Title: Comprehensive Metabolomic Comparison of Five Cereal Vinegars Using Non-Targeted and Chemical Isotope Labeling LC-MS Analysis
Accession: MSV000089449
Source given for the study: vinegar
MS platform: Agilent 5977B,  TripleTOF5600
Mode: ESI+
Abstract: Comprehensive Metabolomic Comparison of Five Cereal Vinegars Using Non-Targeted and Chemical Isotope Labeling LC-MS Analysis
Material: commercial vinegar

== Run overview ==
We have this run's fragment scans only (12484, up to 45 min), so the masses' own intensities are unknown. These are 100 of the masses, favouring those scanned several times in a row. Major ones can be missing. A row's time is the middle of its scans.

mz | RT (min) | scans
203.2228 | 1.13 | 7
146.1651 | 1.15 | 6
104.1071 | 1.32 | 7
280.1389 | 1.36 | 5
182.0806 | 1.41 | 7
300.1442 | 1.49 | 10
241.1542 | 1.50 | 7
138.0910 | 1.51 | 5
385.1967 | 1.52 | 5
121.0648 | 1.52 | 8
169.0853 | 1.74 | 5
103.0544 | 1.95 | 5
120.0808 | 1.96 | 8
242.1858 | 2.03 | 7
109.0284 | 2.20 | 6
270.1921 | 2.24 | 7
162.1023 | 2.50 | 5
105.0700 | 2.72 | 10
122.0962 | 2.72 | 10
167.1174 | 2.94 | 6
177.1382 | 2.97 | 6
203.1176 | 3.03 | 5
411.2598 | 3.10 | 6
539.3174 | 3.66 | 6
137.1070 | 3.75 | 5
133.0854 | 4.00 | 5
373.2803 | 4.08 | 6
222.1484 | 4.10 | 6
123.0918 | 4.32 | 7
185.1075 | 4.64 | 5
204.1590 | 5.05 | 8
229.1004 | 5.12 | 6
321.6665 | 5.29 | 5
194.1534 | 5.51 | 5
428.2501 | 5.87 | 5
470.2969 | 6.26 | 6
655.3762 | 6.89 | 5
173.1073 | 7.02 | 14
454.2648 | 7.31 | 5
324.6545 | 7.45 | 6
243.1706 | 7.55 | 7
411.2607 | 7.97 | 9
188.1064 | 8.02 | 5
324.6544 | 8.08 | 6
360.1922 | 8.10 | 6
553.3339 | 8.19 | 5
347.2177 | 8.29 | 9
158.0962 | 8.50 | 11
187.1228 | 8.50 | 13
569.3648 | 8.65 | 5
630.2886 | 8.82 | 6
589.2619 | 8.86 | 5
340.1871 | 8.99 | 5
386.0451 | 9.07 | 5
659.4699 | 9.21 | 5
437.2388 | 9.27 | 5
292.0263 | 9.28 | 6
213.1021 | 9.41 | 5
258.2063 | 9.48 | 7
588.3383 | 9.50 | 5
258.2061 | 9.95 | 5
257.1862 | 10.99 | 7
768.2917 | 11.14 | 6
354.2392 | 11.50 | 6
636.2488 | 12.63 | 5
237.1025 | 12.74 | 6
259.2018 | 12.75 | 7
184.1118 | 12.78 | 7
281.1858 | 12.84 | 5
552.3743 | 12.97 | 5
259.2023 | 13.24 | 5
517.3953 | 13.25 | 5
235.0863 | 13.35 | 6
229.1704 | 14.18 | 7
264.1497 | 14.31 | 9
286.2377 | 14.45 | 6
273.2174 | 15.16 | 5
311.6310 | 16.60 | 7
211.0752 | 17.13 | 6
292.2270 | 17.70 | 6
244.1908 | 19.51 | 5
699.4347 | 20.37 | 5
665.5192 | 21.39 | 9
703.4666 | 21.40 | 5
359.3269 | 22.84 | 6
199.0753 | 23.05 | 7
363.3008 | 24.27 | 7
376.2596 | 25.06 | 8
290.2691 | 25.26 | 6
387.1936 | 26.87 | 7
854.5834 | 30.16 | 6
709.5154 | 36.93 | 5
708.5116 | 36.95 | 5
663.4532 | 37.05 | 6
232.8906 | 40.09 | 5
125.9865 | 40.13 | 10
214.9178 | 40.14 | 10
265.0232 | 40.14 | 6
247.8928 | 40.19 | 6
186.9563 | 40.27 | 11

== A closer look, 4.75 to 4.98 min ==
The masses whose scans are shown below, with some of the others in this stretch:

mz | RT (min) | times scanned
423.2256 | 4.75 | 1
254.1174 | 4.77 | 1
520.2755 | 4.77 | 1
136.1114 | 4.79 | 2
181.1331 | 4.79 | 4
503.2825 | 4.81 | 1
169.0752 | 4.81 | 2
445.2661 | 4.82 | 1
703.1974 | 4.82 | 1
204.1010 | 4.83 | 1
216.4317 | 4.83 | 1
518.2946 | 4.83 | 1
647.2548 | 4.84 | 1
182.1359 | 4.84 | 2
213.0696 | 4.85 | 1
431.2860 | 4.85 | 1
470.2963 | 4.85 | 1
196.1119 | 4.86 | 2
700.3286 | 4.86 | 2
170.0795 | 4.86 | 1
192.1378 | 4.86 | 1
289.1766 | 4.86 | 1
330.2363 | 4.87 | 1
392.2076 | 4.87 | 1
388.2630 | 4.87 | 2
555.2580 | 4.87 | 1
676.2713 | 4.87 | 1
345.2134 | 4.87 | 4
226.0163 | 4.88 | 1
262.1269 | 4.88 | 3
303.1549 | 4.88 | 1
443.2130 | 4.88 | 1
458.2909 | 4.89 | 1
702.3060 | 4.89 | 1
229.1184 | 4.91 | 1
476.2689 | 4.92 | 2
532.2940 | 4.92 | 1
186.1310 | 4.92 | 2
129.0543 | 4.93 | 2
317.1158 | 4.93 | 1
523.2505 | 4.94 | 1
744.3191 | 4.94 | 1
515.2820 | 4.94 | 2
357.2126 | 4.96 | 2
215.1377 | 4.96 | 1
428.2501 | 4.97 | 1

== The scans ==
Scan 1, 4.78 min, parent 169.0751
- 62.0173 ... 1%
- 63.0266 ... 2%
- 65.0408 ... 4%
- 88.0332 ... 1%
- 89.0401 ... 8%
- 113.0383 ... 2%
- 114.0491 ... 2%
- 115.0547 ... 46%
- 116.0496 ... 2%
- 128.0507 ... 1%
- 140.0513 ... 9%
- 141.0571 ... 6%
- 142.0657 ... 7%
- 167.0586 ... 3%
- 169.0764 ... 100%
The ion is C11H9N2+. Possibly formed in the source.
Fragment ions:
m/z 142.0657 C10H8N+
m/z 141.0571 C10H7N+•
m/z 116.0496 C8H6N+
m/z 115.0547 C9H7+

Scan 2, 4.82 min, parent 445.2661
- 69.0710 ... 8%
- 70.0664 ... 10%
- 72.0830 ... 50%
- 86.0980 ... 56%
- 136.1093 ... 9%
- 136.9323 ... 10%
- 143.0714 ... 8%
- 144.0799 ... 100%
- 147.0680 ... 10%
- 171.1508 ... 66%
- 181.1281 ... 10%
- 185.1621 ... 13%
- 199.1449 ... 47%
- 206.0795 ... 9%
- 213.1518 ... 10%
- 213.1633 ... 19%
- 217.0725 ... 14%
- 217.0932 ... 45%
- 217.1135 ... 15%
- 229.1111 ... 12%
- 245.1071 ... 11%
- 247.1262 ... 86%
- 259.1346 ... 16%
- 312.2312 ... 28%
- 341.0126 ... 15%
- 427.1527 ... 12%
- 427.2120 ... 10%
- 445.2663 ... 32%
Ion formula probably C20H37N4O7+.

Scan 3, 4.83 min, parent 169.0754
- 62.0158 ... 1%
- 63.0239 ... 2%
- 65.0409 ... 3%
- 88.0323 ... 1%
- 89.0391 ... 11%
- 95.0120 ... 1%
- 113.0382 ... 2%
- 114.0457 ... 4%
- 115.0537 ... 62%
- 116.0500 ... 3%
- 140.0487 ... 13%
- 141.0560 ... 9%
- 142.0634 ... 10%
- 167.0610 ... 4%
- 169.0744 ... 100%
Tentative formulas, best first: C11H9N2+ 0.92. If right, neutral C11H8N2, [M+H]+. Under C11H9N2+: assigned ions: 140.0487 C10H6N+, 116.0500 C8H6N+, 115.0537 C9H7+, 89.0391 C7H5+.

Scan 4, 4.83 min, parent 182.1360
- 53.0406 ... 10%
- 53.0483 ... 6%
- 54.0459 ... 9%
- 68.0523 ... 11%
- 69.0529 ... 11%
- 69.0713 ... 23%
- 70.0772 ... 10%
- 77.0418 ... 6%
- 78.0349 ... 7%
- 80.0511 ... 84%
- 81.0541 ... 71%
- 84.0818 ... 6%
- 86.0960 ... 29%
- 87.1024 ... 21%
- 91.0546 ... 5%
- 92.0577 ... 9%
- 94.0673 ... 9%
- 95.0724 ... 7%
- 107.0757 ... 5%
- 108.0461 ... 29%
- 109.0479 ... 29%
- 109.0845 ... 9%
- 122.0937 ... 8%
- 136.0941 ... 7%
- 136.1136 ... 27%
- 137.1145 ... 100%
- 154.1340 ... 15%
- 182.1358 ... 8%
The ion is C10H17N2O+. What was isolated is the M+1 isotope of that ion.

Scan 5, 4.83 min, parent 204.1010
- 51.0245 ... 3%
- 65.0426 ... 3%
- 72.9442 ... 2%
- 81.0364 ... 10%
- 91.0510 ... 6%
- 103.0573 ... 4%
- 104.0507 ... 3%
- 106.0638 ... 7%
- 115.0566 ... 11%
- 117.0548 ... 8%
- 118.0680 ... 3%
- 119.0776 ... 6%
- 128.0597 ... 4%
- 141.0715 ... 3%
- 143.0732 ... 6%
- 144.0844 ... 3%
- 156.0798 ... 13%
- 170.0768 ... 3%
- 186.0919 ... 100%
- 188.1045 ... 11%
Ion formula probably C12H14NO2+.
Fragment ions:
m/z 186.0919 C12H12NO+
m/z 156.0798 C11H10N+

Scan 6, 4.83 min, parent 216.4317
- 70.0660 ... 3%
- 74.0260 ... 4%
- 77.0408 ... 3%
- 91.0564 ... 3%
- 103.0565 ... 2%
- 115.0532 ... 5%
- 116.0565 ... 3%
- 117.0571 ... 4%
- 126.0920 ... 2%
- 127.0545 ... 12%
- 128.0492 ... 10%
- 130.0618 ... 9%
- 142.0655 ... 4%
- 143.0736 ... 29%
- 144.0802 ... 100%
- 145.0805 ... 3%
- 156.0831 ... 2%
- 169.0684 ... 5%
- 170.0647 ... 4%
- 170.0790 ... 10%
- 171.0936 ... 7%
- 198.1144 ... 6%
No annotation.

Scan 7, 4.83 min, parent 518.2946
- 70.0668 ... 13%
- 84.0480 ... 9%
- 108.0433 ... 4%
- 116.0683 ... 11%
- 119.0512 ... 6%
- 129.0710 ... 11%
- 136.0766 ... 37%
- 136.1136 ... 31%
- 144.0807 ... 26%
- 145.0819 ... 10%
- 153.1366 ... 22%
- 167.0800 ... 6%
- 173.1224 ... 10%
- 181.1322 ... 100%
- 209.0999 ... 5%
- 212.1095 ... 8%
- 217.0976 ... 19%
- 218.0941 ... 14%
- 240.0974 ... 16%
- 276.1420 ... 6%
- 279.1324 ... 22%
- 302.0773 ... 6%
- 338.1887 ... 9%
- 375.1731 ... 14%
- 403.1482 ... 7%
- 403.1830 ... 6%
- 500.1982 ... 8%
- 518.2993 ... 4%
By mass alone: 144.0807 C10H10N+, 136.0766 C8H10NO+, 129.0710 C10H9+. Possible markers: 136.0766 (tyrosine immonium).

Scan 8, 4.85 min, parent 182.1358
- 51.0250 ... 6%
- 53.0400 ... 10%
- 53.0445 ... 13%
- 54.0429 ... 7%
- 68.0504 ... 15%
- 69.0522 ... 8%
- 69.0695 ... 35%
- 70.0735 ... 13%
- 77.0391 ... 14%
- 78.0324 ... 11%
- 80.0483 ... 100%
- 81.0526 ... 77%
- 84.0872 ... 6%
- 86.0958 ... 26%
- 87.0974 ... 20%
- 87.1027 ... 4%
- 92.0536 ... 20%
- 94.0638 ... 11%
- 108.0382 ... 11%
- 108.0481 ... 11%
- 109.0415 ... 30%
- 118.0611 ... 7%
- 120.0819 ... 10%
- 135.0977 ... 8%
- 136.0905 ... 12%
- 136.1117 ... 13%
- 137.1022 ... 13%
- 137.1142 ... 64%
Ion formula probably C10H17N2O+. What was isolated is the M+1 isotope of that ion.

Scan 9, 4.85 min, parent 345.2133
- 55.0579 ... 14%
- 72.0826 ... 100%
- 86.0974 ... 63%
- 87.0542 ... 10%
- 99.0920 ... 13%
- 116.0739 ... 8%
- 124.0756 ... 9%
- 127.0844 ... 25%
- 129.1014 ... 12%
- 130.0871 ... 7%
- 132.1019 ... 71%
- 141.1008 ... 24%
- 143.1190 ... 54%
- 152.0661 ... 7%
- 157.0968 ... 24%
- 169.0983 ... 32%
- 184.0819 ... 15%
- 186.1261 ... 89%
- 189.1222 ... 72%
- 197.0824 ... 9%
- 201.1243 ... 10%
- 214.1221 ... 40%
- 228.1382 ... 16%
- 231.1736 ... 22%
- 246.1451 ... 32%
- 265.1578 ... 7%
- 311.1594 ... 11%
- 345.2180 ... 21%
By mass alone: 143.1190 C7H15N2O+, 130.0871 C6H12NO2+, 99.0920 C5H11N2+, 87.0542 C3H7N2O+, 86.0974 C5H12N+. Possible markers: 86.0974 (leucine or isoleucine immonium).

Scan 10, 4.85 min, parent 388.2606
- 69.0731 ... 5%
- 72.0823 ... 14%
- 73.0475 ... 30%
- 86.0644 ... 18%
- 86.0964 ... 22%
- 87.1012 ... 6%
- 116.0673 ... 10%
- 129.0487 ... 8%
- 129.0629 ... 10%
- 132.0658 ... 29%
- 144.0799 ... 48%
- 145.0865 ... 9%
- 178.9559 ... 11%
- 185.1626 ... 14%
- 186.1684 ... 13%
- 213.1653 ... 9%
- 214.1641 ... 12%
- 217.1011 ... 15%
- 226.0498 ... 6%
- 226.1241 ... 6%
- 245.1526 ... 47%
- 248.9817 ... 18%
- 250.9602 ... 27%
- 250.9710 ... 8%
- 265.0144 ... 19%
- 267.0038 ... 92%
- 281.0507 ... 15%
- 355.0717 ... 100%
By mass alone: 145.0865 C7H13O3+, 132.0658 C5H10NO3+, 86.0964 C5H12N+. Possible markers: 86.0964 (leucine or isoleucine immonium).

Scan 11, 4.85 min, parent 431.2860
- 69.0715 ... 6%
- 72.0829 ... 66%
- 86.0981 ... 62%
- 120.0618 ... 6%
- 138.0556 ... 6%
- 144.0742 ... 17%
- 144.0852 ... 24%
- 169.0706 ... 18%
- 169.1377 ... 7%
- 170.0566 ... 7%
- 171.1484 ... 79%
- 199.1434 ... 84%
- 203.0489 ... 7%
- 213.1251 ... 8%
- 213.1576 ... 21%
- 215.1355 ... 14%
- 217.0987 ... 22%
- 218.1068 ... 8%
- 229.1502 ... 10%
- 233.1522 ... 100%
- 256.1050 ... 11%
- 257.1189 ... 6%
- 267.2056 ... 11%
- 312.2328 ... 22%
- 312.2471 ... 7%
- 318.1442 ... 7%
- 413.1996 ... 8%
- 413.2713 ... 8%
Ion formula probably C20H39N4O6+.
Fragment ions:
m/z 312.2328 C19H28N4+•
m/z 267.2056 C15H27N2O2+
m/z 256.1050 C11H16N2O5+•
m/z 217.0987 C12H13N2O2+
m/z 199.1434 C10H19N2O2+
m/z 171.1484 C9H19N2O+
m/z 170.0566 C6H8N3O3+
m/z 169.0706 C5H13O6+
m/z 138.0556 C7H8NO2+

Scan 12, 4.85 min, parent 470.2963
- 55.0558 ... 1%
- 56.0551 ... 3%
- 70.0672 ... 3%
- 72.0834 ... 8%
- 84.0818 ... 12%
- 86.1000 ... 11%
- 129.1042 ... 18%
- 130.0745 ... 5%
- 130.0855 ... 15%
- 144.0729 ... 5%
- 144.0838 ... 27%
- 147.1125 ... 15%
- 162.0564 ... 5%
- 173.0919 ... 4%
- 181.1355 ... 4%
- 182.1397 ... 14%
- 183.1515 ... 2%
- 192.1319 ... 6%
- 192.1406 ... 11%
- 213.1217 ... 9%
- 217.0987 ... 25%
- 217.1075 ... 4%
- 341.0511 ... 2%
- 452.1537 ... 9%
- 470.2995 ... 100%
By mass alone: 147.1125 C6H15N2O2+, 84.0818 C5H10N+. Possible markers: 84.0818 (lysine or pipecolate immonium).

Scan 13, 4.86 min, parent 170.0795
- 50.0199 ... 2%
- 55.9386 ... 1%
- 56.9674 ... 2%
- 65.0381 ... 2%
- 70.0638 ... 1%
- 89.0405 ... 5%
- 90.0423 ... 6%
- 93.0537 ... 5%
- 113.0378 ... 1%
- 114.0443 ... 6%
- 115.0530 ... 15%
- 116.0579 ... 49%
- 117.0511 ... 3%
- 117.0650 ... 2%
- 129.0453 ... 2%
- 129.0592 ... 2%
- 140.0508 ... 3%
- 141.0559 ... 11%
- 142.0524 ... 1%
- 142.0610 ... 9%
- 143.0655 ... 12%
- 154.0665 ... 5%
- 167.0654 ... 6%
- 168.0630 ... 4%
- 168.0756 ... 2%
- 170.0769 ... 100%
The ion is C11H9N2+. What was isolated is the M+1 isotope of that ion.

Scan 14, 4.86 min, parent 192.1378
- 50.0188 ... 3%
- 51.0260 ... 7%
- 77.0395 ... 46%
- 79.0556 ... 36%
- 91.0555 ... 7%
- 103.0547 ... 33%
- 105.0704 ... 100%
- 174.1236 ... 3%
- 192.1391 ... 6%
The ion is C12H18NO+.
Fragment ions:
m/z 192.1391 C12H18NO+ precursor
m/z 105.0704 C8H9+
m/z 103.0547 C8H7+
m/z 91.0555 C7H7+
m/z 77.0395 C6H5+

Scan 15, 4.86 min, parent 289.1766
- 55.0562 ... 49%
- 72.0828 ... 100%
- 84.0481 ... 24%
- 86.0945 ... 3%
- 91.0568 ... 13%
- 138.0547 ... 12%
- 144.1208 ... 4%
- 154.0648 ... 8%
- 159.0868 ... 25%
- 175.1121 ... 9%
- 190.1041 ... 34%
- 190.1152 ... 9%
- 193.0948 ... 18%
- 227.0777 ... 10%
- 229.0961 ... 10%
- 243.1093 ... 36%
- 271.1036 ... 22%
Ion formula probably C13H25N2O5+. The call may need more than this one scan. Much of the strong signal is not assigned to this ion.

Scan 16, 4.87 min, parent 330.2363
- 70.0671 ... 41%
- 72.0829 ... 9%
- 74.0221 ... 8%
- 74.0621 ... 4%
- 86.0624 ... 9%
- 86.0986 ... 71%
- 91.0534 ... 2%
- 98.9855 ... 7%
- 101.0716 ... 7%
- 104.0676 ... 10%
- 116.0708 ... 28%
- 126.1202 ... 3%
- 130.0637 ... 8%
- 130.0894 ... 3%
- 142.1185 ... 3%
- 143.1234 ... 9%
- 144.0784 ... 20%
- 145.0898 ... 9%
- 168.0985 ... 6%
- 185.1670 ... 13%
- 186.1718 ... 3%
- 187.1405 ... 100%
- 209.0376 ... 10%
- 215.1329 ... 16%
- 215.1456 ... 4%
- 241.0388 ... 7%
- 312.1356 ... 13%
By mass alone: 116.0708 C5H10NO2+, 101.0716 C4H9N2O+.

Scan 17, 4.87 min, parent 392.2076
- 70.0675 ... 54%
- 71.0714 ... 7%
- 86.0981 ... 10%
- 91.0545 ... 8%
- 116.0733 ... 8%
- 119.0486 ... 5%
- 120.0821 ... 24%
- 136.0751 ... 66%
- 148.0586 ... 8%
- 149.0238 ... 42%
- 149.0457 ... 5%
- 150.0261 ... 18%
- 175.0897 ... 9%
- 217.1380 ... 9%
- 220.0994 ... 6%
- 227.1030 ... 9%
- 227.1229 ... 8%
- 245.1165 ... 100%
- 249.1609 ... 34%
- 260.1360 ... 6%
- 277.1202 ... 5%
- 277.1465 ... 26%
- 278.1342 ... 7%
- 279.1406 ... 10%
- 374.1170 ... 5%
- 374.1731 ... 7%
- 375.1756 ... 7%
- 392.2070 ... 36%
Ion formula probably C21H30NO6+.
Fragment ions:
m/z 392.2070 C21H30NO6+ precursor
m/z 277.1465 C19H19NO+•
m/z 245.1165 C15H17O3+
m/z 149.0457 C5H9O5+
m/z 149.0238 C8H5O3+
m/z 136.0751 C8H10NO+
m/z 119.0486 C8H7O+
m/z 91.0545 C7H7+

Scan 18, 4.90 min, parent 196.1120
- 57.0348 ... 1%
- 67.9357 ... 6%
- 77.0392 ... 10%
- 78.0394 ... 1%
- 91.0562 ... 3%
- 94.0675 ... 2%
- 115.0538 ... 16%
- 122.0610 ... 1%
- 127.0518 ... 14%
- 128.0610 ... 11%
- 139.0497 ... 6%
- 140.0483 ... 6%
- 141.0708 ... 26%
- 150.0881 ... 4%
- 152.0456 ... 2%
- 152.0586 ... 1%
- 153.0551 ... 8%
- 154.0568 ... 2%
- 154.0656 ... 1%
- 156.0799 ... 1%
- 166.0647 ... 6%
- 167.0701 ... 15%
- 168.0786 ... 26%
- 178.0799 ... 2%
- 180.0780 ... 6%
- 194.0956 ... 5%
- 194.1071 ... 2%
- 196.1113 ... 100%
Ion formula probably C14H14N+. The call may need more than this one scan.

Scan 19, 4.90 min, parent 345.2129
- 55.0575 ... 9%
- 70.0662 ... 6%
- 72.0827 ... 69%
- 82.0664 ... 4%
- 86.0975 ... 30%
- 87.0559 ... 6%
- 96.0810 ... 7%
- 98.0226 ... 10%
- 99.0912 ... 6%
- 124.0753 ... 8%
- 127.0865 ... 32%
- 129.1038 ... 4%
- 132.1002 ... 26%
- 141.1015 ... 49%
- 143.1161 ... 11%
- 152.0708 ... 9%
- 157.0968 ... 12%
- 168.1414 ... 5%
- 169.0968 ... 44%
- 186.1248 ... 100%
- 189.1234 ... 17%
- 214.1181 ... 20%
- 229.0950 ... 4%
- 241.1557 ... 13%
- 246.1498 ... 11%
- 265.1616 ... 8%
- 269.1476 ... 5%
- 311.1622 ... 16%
Likely formula C15H28N4O5 ([M+H]+, ion C15H29N4O5+).
Candidates for C15H28N4O5 [M+H]+, with the chance of each:
Asn-Val-Ile, CCC(C)C(NC(=O)C(NC(=O)C(N)CC(N)=O)C(C)C)C(=O)O: 11%
Asn-Val-Leu, CC(C)CC(NC(=O)C(NC(=O)C(N)CC(N)=O)C(C)C)C(=O)O: 5%
none of these: 84%
Fragment ions:
m/z 269.1476 C13H21N2O4+
m/z 241.1557 C12H21N2O3+
m/z 214.1181 C9H16N3O3+
m/z 189.1234 C8H17N2O3+
m/z 169.0968 C8H13N2O2+
m/z 157.0968 C7H13N2O2+
m/z 152.0708 C8H10NO2+
m/z 141.1015 C7H13N2O+
m/z 127.0865 C6H11N2O+
m/z 124.0753 C7H10NO+
m/z 99.0912 C5H11N2+
m/z 96.0810 C6H10N+
m/z 87.0559 C3H7N2O+
m/z 86.0975 C5H12N+
m/z 82.0664 C5H8N+
m/z 70.0662 C4H8N+

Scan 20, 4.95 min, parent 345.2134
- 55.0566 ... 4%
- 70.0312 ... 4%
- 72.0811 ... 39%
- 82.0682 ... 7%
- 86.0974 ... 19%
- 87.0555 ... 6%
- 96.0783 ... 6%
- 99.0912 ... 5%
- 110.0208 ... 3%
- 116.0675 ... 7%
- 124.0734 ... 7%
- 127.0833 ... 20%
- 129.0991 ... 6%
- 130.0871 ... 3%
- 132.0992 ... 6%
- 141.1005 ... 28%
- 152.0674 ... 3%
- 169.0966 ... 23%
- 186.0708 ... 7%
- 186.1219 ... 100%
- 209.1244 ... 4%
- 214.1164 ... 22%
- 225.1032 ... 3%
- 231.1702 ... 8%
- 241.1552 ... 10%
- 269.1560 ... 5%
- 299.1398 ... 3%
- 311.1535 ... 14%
By mass alone: 99.0912 C5H11N2+, 87.0555 C3H7N2O+, 86.0974 C5H12N+, 72.0811 C4H10N+. Possible markers: 86.0974 (leucine or isoleucine immonium).

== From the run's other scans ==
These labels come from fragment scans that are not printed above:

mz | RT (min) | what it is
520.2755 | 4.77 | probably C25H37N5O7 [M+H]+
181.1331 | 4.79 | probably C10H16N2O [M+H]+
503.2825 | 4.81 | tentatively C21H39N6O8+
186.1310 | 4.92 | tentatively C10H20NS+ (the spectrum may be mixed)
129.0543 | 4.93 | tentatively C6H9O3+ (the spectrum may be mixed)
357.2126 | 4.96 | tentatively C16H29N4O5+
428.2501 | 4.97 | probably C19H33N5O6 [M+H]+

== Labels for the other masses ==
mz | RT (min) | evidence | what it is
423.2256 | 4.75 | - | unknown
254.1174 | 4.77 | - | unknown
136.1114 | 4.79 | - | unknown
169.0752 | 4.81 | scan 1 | probably C11H9N2+
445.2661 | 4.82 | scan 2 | tentatively C20H37N4O7+
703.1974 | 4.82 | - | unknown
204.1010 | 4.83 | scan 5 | tentatively C12H14NO2+
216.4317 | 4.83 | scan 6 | unknown
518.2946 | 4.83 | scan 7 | unknown
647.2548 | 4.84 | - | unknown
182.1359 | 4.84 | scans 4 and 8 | perhaps an isotope peak of C10H17N2O+
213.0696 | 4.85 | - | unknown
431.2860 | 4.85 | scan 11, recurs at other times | tentatively C20H39N4O6+ (perhaps background, or a peak's tail)
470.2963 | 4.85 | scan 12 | unknown
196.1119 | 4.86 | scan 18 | tentatively C14H14N+
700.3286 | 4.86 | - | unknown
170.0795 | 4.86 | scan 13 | perhaps an isotope peak of C11H9N2+
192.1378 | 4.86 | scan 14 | C12H18NO+
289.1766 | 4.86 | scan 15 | tentatively C13H25N2O5+ (the spectrum may be mixed)
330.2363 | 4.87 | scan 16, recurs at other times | unknown (perhaps background, or a peak's tail)
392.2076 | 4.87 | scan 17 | tentatively C21H30NO6+
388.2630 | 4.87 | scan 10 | unknown
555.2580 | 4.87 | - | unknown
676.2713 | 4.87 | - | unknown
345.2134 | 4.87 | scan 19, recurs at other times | probably C15H28N4O5 [M+H]+ (perhaps background, or a peak's tail)
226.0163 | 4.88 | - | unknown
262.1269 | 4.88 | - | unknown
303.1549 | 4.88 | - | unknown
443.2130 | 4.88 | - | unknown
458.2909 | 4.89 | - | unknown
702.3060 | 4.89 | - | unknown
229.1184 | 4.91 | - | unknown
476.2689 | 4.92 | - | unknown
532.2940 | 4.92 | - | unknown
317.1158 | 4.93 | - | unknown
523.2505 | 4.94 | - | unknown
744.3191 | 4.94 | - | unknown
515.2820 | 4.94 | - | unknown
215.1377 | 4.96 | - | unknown